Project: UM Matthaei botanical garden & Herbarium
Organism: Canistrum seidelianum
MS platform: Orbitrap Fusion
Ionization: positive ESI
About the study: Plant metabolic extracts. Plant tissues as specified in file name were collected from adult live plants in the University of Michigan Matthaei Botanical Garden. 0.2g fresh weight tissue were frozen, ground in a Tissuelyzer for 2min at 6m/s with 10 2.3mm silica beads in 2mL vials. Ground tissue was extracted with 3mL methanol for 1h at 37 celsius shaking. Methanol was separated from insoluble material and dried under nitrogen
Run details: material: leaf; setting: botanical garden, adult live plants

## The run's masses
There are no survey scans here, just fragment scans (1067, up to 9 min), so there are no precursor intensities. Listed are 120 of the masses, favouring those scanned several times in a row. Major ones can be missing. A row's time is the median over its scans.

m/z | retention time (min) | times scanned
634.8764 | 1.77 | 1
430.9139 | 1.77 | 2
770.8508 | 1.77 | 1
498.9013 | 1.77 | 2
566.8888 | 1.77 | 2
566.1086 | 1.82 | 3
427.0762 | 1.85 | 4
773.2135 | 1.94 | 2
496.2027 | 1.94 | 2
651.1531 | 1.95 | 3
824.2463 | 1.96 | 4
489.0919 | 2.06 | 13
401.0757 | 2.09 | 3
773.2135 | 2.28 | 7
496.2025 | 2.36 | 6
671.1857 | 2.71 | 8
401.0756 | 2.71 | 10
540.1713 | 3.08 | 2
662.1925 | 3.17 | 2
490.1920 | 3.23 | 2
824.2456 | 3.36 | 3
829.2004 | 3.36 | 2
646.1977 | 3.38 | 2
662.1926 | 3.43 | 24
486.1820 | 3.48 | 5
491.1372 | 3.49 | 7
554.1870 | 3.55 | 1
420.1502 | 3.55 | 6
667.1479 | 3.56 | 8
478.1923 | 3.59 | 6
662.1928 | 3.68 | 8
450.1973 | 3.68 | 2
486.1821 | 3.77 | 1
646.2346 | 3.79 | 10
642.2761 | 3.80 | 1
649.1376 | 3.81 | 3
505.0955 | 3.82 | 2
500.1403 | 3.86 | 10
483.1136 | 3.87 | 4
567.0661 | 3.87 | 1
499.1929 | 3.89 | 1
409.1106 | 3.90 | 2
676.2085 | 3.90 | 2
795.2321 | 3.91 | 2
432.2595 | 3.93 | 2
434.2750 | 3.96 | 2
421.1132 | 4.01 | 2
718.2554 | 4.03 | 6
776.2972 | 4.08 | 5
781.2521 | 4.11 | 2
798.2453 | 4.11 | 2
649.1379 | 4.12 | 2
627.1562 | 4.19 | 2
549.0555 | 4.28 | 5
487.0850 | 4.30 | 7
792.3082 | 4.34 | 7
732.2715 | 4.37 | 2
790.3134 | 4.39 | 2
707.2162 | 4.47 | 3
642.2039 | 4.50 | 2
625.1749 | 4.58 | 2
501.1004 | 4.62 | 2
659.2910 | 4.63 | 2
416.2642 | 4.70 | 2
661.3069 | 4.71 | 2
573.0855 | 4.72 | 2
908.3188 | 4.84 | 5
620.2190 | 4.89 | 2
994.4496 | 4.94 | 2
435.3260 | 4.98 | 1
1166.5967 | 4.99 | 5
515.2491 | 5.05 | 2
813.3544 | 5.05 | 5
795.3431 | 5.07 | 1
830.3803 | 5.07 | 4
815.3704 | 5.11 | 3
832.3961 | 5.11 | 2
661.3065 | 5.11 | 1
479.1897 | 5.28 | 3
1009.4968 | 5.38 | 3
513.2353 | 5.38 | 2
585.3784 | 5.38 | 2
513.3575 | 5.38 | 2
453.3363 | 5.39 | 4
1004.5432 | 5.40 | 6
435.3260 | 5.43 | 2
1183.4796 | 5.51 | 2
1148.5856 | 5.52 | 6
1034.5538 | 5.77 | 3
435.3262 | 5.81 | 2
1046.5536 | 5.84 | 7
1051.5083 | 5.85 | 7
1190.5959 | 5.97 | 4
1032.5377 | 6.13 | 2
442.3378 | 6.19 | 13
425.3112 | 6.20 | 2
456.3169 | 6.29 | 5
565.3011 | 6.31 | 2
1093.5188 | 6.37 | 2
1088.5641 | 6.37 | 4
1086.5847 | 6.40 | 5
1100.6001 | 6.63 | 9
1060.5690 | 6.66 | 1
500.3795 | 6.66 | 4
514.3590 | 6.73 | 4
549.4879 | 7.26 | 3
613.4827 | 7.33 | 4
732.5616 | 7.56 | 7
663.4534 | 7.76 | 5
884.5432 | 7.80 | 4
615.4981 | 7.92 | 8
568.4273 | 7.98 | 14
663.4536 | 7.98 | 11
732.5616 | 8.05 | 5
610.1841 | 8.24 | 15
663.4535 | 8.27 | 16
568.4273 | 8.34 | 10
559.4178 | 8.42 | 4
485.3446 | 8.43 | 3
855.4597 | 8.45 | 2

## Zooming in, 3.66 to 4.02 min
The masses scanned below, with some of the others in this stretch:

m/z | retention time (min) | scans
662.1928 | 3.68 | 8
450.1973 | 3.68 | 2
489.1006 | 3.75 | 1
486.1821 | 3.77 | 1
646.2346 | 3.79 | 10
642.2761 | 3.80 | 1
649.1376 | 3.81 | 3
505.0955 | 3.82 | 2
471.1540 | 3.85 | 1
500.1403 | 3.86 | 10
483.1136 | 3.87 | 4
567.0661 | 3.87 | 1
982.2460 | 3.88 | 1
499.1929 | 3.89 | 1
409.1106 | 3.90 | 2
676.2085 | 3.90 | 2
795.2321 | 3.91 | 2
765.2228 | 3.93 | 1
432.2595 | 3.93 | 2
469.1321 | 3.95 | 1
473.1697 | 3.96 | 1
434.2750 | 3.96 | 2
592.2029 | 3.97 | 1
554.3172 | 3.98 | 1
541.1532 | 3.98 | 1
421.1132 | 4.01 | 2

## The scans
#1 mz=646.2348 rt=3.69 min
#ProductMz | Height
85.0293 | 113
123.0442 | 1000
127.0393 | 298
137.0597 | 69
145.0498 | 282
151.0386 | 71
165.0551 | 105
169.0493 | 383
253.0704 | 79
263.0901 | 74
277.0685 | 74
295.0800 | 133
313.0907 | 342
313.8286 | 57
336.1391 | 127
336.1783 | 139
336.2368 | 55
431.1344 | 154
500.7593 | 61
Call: C28H40NO16+; most likely C28H36O16 as [M+NH4]+. No structure assigned. Confidence 0.96. Likely class: Organooxygen compounds.
Peak assignments:
85.0293 C4H5O2+
123.0442 C7H7O2+
127.0393 C6H7O3+
137.0597 C8H9O2+
145.0498 C6H9O4+
151.0386 C8H7O3+
165.0551 C9H9O3+
169.0493 C8H9O4+
253.0704 C12H13O6+
295.0800 C14H15O7+
313.0907 C14H17O8+
336.1391 C24H18NO+
336.2368 C16H34NO6+

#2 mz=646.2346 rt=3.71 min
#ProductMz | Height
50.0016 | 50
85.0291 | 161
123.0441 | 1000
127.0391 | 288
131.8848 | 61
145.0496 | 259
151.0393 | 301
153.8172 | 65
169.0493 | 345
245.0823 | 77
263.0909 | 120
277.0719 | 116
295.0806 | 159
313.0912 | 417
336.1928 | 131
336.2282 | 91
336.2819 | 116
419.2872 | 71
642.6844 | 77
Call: C28H40NO16+; most likely C28H36O16 as [M+NH4]+. No structure assigned. Confidence 0.97.
Peak assignments:
85.0291 C4H5O2+
123.0441 C7H7O2+
127.0391 C6H7O3+
145.0496 C6H9O4+
151.0393 C8H7O3+
169.0493 C8H9O4+
245.0823 C14H13O4+
263.0909 C14H15O5+
277.0719 C14H13O6+
295.0806 C14H15O7+
313.0912 C14H17O8+
336.1928 C19H28O5+•

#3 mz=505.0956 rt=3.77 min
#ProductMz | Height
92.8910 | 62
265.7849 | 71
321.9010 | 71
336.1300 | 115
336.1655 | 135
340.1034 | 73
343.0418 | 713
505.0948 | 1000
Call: Tentative composition C21H22NaO13+. Confidence 0.73.
Peak assignments:
343.0418 C15H12NaO8+
505.0948 C21H22NaO13+ precursor

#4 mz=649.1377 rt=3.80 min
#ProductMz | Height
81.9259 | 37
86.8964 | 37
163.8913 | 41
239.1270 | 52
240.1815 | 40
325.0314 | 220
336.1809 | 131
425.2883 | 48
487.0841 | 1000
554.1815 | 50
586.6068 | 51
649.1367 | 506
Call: C27H30NaO17+; most likely C27H30O17 as [M+Na]+. No structure assigned. Confidence 0.86.
Possible structures for C27H30O17 [M+Na]+ (probability):
26% q-Gal-glu, O=c1c(OC2OC(CO)C(O)C(O)C2O)c(-c2ccc(O)c(O)c2)oc2cc(OC3OC(CO)C(O)C(O)C3O)cc(O)c12
6% Quercetin-3,4'-O-di-beta-glucoside, O=c1c(OC2OC(CO)C(O)C(O)C2O)c(-c2ccc(OC3OC(CO)C(O)C(O)C3O)c(O)c2)oc2cc(O)cc(O)c12
6% Quercetin 7,4'-diglucoside, O=c1c(O)c(-c2ccc(OC3OC(CO)C(O)C(O)C3O)c(O)c2)oc2cc(OC3OC(CO)C(O)C(O)C3O)cc(O)c12
4% O=c1c(O)c(-c2ccc(OC3OC(CO)C(O)C(O)C3O)c(O)c2)oc2cc(O)cc(OC3OC(CO)C(O)C(O)C3O)c12
3% O=c1c(OC2OC(C(O)CO)C(O)C2O)c(-c2ccc(OC3OC(CO)C(O)C(O)C3O)c(O)c2)oc2cc(O)cc(O)c12
55% none of these
Peak assignments:
239.1270 C13H19O4+
325.0314 C15H10NaO7+
487.0841 C21H20NaO12+
649.1367 C27H30NaO17+ precursor

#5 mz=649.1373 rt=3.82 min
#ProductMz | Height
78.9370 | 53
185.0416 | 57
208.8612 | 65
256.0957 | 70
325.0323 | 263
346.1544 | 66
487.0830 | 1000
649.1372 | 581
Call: [M+Na]+ of C27H30O17; a weak lead is q-Gal-glu, O=c1c(OC2OC(CO)C(O)C(O)C2O)c(-c2ccc(O)c(O)c2)oc2cc(OC3OC(CO)C(O)C(O)C3O)cc(O)c12 or something close to it. Confidence 0.52.
Peak assignments:
185.0416 C6H10NaO5+
325.0323 C15H10NaO7+
487.0830 C21H20NaO12+
649.1372 C27H30NaO17+ precursor

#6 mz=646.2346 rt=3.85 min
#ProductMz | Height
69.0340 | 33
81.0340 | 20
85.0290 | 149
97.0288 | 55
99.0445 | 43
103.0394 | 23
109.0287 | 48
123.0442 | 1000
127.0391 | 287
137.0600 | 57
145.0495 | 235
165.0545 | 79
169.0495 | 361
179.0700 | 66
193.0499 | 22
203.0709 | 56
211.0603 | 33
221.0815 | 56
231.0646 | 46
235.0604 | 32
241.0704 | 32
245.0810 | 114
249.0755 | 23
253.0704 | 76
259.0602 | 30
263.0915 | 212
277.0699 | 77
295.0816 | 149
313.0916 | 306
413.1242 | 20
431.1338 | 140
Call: C28H40NO16+; most likely C28H36O16 as [M+NH4]+. No structure assigned. Confidence 0.99.
Peak assignments:
85.0290 C4H5O2+
97.0288 C5H5O2+
99.0445 C5H7O2+
109.0287 C6H5O2+
123.0442 C7H7O2+
127.0391 C6H7O3+
137.0600 C8H9O2+
145.0495 C6H9O4+
165.0545 C9H9O3+
169.0495 C8H9O4+
179.0700 C10H11O3+
203.0709 C12H11O3+
221.0815 C12H13O4+
231.0646 C13H11O4+
245.0810 C14H13O4+
253.0704 C12H13O6+
263.0915 C14H15O5+
277.0699 C14H13O6+
295.0816 C14H15O7+
313.0916 C14H17O8+

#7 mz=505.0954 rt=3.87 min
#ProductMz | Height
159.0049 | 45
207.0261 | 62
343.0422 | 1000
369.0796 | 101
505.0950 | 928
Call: C21H22NaO13+; most likely C21H22O13 as [M+Na]+. No structure assigned. Confidence 0.95.
Possible structures for C21H22O13 [M+Na]+ (probability):
12% O=C(Cc1c(O)cc(O)cc1OC(=O)c1ccc(O)c(O)c1)OC1OC(CO)C(O)C(O)C1O
88% none of these
Peak assignments:
159.0049 C7H4NaO3+
207.0261 C8H8NaO5+
343.0422 C15H12NaO8+
369.0796 C14H18NaO10+
505.0950 C21H22NaO13+ precursor

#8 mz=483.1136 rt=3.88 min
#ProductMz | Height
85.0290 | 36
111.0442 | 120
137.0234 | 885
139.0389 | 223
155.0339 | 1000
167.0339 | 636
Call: Comes out with scan 7, and together they fit one molecule, C21H22O13, as [M+Na]+ there and [M+H]+ here. The ion is then C21H23O13+.
Peak assignments:
111.0442 C6H7O2+
137.0234 C7H5O3+
139.0389 C7H7O3+
155.0339 C7H7O4+
167.0339 C8H7O4+

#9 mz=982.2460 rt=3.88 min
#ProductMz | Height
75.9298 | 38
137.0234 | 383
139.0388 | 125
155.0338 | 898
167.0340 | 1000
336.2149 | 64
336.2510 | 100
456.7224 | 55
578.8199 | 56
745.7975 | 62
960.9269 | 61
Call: Tentative composition C42H48NO26+. A better scan would help confirm this. Confidence 0.71.
Peak assignments:
137.0234 C7H5O3+
139.0388 C7H7O3+
155.0338 C7H7O4+
167.0340 C8H7O4+

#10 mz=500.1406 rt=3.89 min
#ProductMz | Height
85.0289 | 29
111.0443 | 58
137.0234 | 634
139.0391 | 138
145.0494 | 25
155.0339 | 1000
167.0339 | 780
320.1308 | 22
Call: Elutes with scan 7, and the two masses fit one molecule, C21H22O13, as [M+Na]+ there and [M+NH4]+ here. That would make the ion C21H26NO13+.
Possible structures for C21H22O13 [M+NH4]+ (probability):
15% O=C(O)Cc1c(O)cc(OC2OC(CO)C(O)C(O)C2O)cc1OC(=O)c1ccc(O)c(O)c1
4% O=C(O)Cc1c(O)cc(O)cc1OC1OC(COC(=O)c2ccc(O)c(O)c2)C(O)C(O)C1O (in silico)
81% none of these
Peak assignments:
111.0443 C6H7O2+
137.0234 C7H5O3+
139.0391 C7H7O3+
155.0339 C7H7O4+
167.0339 C8H7O4+

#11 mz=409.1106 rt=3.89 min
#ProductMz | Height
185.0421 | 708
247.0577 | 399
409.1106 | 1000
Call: Tentative composition C17H22NaO10+. Confidence 0.81.
Peak assignments:
185.0421 C6H10NaO5+
247.0577 C11H12NaO5+
409.1106 C17H22NaO10+ precursor

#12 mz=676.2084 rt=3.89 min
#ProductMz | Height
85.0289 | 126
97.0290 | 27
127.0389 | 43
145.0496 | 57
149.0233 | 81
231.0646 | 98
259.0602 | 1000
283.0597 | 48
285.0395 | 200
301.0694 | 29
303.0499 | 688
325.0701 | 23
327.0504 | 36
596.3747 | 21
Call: C28H38NO18+; most likely C28H34O18 as [M+NH4]+. No structure assigned. Confidence 0.97.
Peak assignments:
85.0289 C4H5O2+
127.0389 C6H7O3+
145.0496 C6H9O4+
149.0233 C8H5O3+
231.0646 C13H11O4+
259.0602 C14H11O5+
283.0597 C16H11O5+
285.0395 C15H9O6+
303.0499 C15H11O7+

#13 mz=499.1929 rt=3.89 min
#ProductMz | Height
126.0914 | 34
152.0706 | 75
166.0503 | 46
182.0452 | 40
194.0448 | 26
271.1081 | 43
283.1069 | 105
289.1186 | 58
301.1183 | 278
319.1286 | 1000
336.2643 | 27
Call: C22H31N2O11+; most likely C22H30N2O11 as [M+H]+. No structure assigned. Confidence 0.86.
Peak assignments:
152.0706 C8H10NO2+
166.0503 C8H8NO3+
182.0452 C8H8NO4+
271.1081 C15H15N2O3+
289.1186 C15H17N2O4+
301.1183 C16H17N2O4+
319.1286 C16H19N2O5+

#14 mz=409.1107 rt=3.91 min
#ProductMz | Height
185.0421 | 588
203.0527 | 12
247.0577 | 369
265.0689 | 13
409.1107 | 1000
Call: [M+Na]+ of C17H22O10; a weak lead is Sinapoylhexoside, COc1cc(C=CC(=O)OC2OC(CO)C(O)C(O)C2O)cc(OC)c1O or something close to it. Confidence 0.64.
Possible structures for C17H22O10 [M+Na]+ (probability):
13% Sinapoylhexoside, COc1cc(C=CC(=O)OC2OC(CO)C(O)C(O)C2O)cc(OC)c1O
7% Sinapic acid O-glucoside, COc1cc(C=CC(=O)O)cc(OC)c1OC1OC(CO)C(O)C(O)C1O
80% none of these
Peak assignments:
185.0421 C6H10NaO5+
247.0577 C11H12NaO5+
409.1107 C17H22NaO10+ precursor

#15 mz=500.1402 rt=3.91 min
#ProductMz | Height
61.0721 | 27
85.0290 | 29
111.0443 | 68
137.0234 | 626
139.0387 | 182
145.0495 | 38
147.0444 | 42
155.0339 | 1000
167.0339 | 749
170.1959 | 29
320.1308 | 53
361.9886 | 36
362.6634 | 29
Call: Elutes with scan 7, and the two masses fit one molecule, C21H22O13, as [M+Na]+ there and [M+NH4]+ here. So this ion is probably C21H26NO13+.
Possible structures for C21H22O13 [M+NH4]+ (probability):
15% O=C(O)Cc1c(O)cc(OC2OC(CO)C(O)C(O)C2O)cc1OC(=O)c1ccc(O)c(O)c1
4% O=C(O)Cc1c(O)cc(O)cc1OC1OC(COC(=O)c2ccc(O)c(O)c2)C(O)C(O)C1O (in silico)
81% none of these
Peak assignments:
111.0443 C6H7O2+
137.0234 C7H5O3+
139.0387 C7H7O3+
147.0444 C9H7O2+
155.0339 C7H7O4+
167.0339 C8H7O4+

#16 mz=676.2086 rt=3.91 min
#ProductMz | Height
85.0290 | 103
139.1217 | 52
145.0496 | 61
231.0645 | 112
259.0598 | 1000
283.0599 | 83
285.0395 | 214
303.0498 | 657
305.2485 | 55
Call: C28H38NO18+; most likely C28H34O18 as [M+NH4]+. No structure assigned. Confidence 0.97.
Peak assignments:
85.0290 C4H5O2+
145.0496 C6H9O4+
231.0645 C13H11O4+
259.0598 C14H11O5+
283.0599 C16H11O5+
285.0395 C15H9O6+
303.0498 C15H11O7+
305.2485 C20H33O2+

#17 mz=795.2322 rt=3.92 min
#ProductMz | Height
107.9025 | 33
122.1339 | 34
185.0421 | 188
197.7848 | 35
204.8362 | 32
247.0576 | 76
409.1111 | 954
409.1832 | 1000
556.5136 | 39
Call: Elutes with scan 14, and together they fit one molecule, C17H22O10, as [M+Na]+ there and [2M+Na]+ here. So this ion is probably C34H44NaO20+.
Peak assignments:
185.0421 C6H10NaO5+
247.0576 C11H12NaO5+
409.1111 C17H22NaO10+
409.1832 C19H30NaO8+

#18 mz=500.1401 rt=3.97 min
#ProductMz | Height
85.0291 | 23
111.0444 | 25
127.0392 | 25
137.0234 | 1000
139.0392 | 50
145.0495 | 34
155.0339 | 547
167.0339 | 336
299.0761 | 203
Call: Comes out with scan 7, and the two masses fit one molecule, C21H22O13, as [M+Na]+ there and [M+NH4]+ here. That would make the ion C21H26NO13+.
Peak assignments:
85.0291 C4H5O2+
111.0444 C6H7O2+
127.0392 C6H7O3+
137.0234 C7H5O3+
145.0495 C6H9O4+
155.0339 C7H7O4+
299.0761 C13H15O8+

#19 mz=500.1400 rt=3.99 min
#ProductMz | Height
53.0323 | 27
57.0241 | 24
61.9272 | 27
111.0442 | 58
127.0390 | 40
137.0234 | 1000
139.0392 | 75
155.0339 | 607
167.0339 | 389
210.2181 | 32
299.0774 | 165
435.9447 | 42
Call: Comes out with scan 7, and together they fit one molecule, C21H22O13, as [M+Na]+ there and [M+NH4]+ here. So this ion is probably C21H26NO13+.
Possible structures for C21H22O13 [M+NH4]+ (probability):
15% O=C(O)Cc1c(O)cc(OC2OC(CO)C(O)C(O)C2O)cc1OC(=O)c1ccc(O)c(O)c1
4% O=C(O)Cc1c(O)cc(O)cc1OC1OC(COC(=O)c2ccc(O)c(O)c2)C(O)C(O)C1O (in silico)
81% none of these
Peak assignments:
111.0442 C6H7O2+
137.0234 C7H5O3+
139.0392 C7H7O3+
155.0339 C7H7O4+
167.0339 C8H7O4+
299.0774 C13H15O8+

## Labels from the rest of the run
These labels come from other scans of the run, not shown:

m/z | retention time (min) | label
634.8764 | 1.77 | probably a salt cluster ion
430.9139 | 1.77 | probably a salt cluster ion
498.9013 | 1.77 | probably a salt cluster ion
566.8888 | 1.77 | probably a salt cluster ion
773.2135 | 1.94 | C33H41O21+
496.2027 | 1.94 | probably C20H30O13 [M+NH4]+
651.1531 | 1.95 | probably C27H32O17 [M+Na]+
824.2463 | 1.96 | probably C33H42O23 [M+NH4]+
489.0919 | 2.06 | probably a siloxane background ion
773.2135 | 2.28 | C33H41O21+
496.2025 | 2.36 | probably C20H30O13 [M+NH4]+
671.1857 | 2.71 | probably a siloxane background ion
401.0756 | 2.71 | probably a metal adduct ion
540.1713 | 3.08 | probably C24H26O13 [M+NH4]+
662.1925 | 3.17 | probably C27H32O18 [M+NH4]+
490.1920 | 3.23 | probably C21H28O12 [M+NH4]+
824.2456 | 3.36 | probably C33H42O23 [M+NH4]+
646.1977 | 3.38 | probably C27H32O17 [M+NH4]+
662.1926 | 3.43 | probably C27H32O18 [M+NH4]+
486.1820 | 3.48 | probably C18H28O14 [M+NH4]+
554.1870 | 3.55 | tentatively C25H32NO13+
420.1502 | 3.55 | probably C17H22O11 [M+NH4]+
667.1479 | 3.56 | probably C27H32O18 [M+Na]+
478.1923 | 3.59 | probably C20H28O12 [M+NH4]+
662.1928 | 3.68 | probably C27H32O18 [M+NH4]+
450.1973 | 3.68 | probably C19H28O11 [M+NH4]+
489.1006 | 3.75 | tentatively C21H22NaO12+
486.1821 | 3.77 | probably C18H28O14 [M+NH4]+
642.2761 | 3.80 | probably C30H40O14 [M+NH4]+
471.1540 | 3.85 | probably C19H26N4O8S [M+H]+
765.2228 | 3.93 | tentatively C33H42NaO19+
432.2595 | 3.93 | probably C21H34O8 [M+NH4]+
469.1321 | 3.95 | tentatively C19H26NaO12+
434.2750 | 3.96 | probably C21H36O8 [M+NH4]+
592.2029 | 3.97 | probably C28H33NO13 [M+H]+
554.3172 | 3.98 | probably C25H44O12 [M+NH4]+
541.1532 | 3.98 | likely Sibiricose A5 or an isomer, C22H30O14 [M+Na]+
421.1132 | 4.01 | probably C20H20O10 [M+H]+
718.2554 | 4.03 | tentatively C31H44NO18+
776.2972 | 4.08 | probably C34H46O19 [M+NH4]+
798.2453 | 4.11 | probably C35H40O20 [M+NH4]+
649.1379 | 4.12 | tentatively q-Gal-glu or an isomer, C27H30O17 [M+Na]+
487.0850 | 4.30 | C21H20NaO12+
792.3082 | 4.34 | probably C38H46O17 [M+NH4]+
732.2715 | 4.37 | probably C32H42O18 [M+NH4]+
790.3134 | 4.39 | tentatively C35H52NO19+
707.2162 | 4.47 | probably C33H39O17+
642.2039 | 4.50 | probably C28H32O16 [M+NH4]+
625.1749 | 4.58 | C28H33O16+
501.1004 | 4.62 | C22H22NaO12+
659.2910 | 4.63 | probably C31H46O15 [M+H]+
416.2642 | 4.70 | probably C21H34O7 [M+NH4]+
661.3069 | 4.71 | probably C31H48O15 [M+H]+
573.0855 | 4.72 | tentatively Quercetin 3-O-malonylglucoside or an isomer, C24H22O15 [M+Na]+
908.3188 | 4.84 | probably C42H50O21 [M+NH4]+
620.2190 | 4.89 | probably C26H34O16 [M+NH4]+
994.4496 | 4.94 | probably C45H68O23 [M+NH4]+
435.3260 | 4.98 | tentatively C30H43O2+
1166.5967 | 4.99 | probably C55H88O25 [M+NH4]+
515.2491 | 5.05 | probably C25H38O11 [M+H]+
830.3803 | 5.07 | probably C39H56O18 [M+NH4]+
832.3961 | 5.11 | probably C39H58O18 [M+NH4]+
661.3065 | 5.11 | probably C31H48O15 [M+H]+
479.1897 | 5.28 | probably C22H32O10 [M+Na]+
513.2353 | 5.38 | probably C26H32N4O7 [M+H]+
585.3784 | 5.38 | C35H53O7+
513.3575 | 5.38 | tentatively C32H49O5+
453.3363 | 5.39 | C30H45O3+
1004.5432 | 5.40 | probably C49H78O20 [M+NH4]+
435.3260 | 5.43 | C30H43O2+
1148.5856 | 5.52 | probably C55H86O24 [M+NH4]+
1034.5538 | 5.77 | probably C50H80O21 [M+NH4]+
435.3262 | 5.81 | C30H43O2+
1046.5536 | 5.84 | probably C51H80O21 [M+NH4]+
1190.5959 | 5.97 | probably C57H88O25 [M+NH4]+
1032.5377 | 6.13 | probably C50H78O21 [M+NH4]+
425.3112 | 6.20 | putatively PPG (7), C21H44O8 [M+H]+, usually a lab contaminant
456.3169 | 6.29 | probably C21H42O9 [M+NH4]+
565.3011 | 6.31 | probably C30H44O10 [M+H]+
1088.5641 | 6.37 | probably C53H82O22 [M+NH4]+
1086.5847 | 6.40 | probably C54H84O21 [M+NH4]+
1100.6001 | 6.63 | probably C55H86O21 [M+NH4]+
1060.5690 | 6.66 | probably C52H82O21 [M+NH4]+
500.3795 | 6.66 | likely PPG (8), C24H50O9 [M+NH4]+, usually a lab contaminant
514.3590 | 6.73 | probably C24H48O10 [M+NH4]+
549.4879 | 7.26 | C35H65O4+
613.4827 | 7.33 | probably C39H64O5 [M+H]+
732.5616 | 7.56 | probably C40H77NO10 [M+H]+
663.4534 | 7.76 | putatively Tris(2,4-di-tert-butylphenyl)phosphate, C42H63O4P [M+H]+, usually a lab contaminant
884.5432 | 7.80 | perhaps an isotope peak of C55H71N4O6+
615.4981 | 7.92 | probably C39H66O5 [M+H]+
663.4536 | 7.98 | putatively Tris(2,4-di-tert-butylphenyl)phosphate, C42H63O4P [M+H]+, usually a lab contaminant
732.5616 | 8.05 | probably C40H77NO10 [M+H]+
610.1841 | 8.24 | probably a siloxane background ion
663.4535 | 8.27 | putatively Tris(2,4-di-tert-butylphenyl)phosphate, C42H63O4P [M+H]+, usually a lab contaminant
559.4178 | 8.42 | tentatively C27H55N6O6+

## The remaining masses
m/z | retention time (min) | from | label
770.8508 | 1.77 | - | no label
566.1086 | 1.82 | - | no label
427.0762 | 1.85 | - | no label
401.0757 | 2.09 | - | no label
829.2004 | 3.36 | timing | probably [M+Na]+ of the molecule that gives 824.2456 (C33H42O23)
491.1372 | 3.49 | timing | probably [M+Na]+ of the molecule that gives 486.1820 (C18H28O14)
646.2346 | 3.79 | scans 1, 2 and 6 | probably C28H36O16 [M+NH4]+
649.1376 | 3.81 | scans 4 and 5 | tentatively q-Gal-glu or an isomer, C27H30O17 [M+Na]+
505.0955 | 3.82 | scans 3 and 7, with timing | probably [M+Na]+ of the molecule that gives 500.1403 (C21H22O13)
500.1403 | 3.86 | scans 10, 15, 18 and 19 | probably C21H22O13 [M+NH4]+
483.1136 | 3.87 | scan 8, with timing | probably [M+H]+ of the molecule that gives 500.1403 (C21H22O13)
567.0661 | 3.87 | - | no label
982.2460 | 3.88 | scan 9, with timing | probably [2M+NH4]+ of the molecule that gives 500.1403 (C21H22O13)
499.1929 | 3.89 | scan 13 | probably C22H30N2O11 [M+H]+
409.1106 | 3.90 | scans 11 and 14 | tentatively Sinapoylhexoside or an isomer, C17H22O10 [M+Na]+
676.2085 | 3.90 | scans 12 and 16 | probably C28H34O18 [M+NH4]+
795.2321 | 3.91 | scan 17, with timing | probably [2M+Na]+ of the molecule that gives 409.1106 (tentatively Sinapoylhexoside or an isomer)
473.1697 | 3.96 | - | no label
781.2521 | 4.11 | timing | probably [M+Na]+ of the molecule that gives 776.2972 (C34H46O19)
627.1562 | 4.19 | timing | probably [M+H]+ of the molecule that gives 649.1379 (tentatively q-Gal-glu or an isomer)
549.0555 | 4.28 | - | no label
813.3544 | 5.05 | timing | probably [M+H]+ of the molecule that gives 830.3803 (C39H56O18)
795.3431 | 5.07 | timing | probably [M+H-H2O]+ of the molecule that gives 830.3803 (C39H56O18)
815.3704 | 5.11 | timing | probably [M+H]+ of the molecule that gives 832.3961 (C39H58O18)
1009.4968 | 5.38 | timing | probably [M+Na]+ of the molecule that gives 1004.5432 (C49H78O20)
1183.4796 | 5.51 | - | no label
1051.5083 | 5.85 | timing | probably [M+Na]+ of the molecule that gives 1046.5536 (C51H80O21)
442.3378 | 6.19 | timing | probably [M+NH4]+ of the molecule that gives 425.3112 (putatively PPG (7)), usually a lab contaminant
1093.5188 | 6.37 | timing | probably [M+Na]+ of the molecule that gives 1088.5641 (C53H82O22)
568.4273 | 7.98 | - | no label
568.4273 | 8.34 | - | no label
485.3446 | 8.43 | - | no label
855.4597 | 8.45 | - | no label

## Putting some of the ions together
- At 3.36 min, 2 masses probably come from one molecule, C33H42O23: 824.2456 [M+NH4]+ and 829.2004 [M+Na]+.
- At 3.48 min, 2 masses probably come from one molecule, C18H28O14: 486.1820 [M+NH4]+ and 491.1372 [M+Na]+.
- At 3.86 min, 4 masses probably come from one molecule, C21H22O13: 500.1403 [M+NH4]+, 483.1136 [M+H]+, 505.0955 [M+Na]+ and 982.2460 [2M+NH4]+.
- At 3.90 min, 2 masses probably come from one molecule, tentatively Sinapoylhexoside or an isomer (C17H22O10): 409.1106 [M+Na]+ and 795.2321 [2M+Na]+.
- At 4.08 min, 2 masses probably come from one molecule, C34H46O19: 776.2972 [M+NH4]+ and 781.2521 [M+Na]+.
- At 4.12 min, 2 masses probably come from one molecule, tentatively q-Gal-glu or an isomer (C27H30O17): 649.1379 [M+Na]+ and 627.1562 [M+H]+.
- At 5.07 min, 3 masses probably come from one molecule, C39H56O18: 830.3803 [M+NH4]+, 813.3544 [M+H]+ and 795.3431 [M+H-H2O]+.
- At 5.11 min, 2 masses probably come from one molecule, C39H58O18: 832.3961 [M+NH4]+ and 815.3704 [M+H]+.
- At 5.40 min, 2 masses probably come from one molecule, C49H78O20: 1004.5432 [M+NH4]+ and 1009.4968 [M+Na]+.
- At 5.84 min, 2 masses probably come from one molecule, C51H80O21: 1046.5536 [M+NH4]+ and 1051.5083 [M+Na]+.
- At 6.20 min, 2 masses probably come from one molecule, putatively PPG (7) (C21H44O8), usually a lab contaminant: 425.3112 [M+H]+ and 442.3378 [M+NH4]+.
- At 6.37 min, 2 masses probably come from one molecule, C53H82O22: 1088.5641 [M+NH4]+ and 1093.5188 [M+Na]+.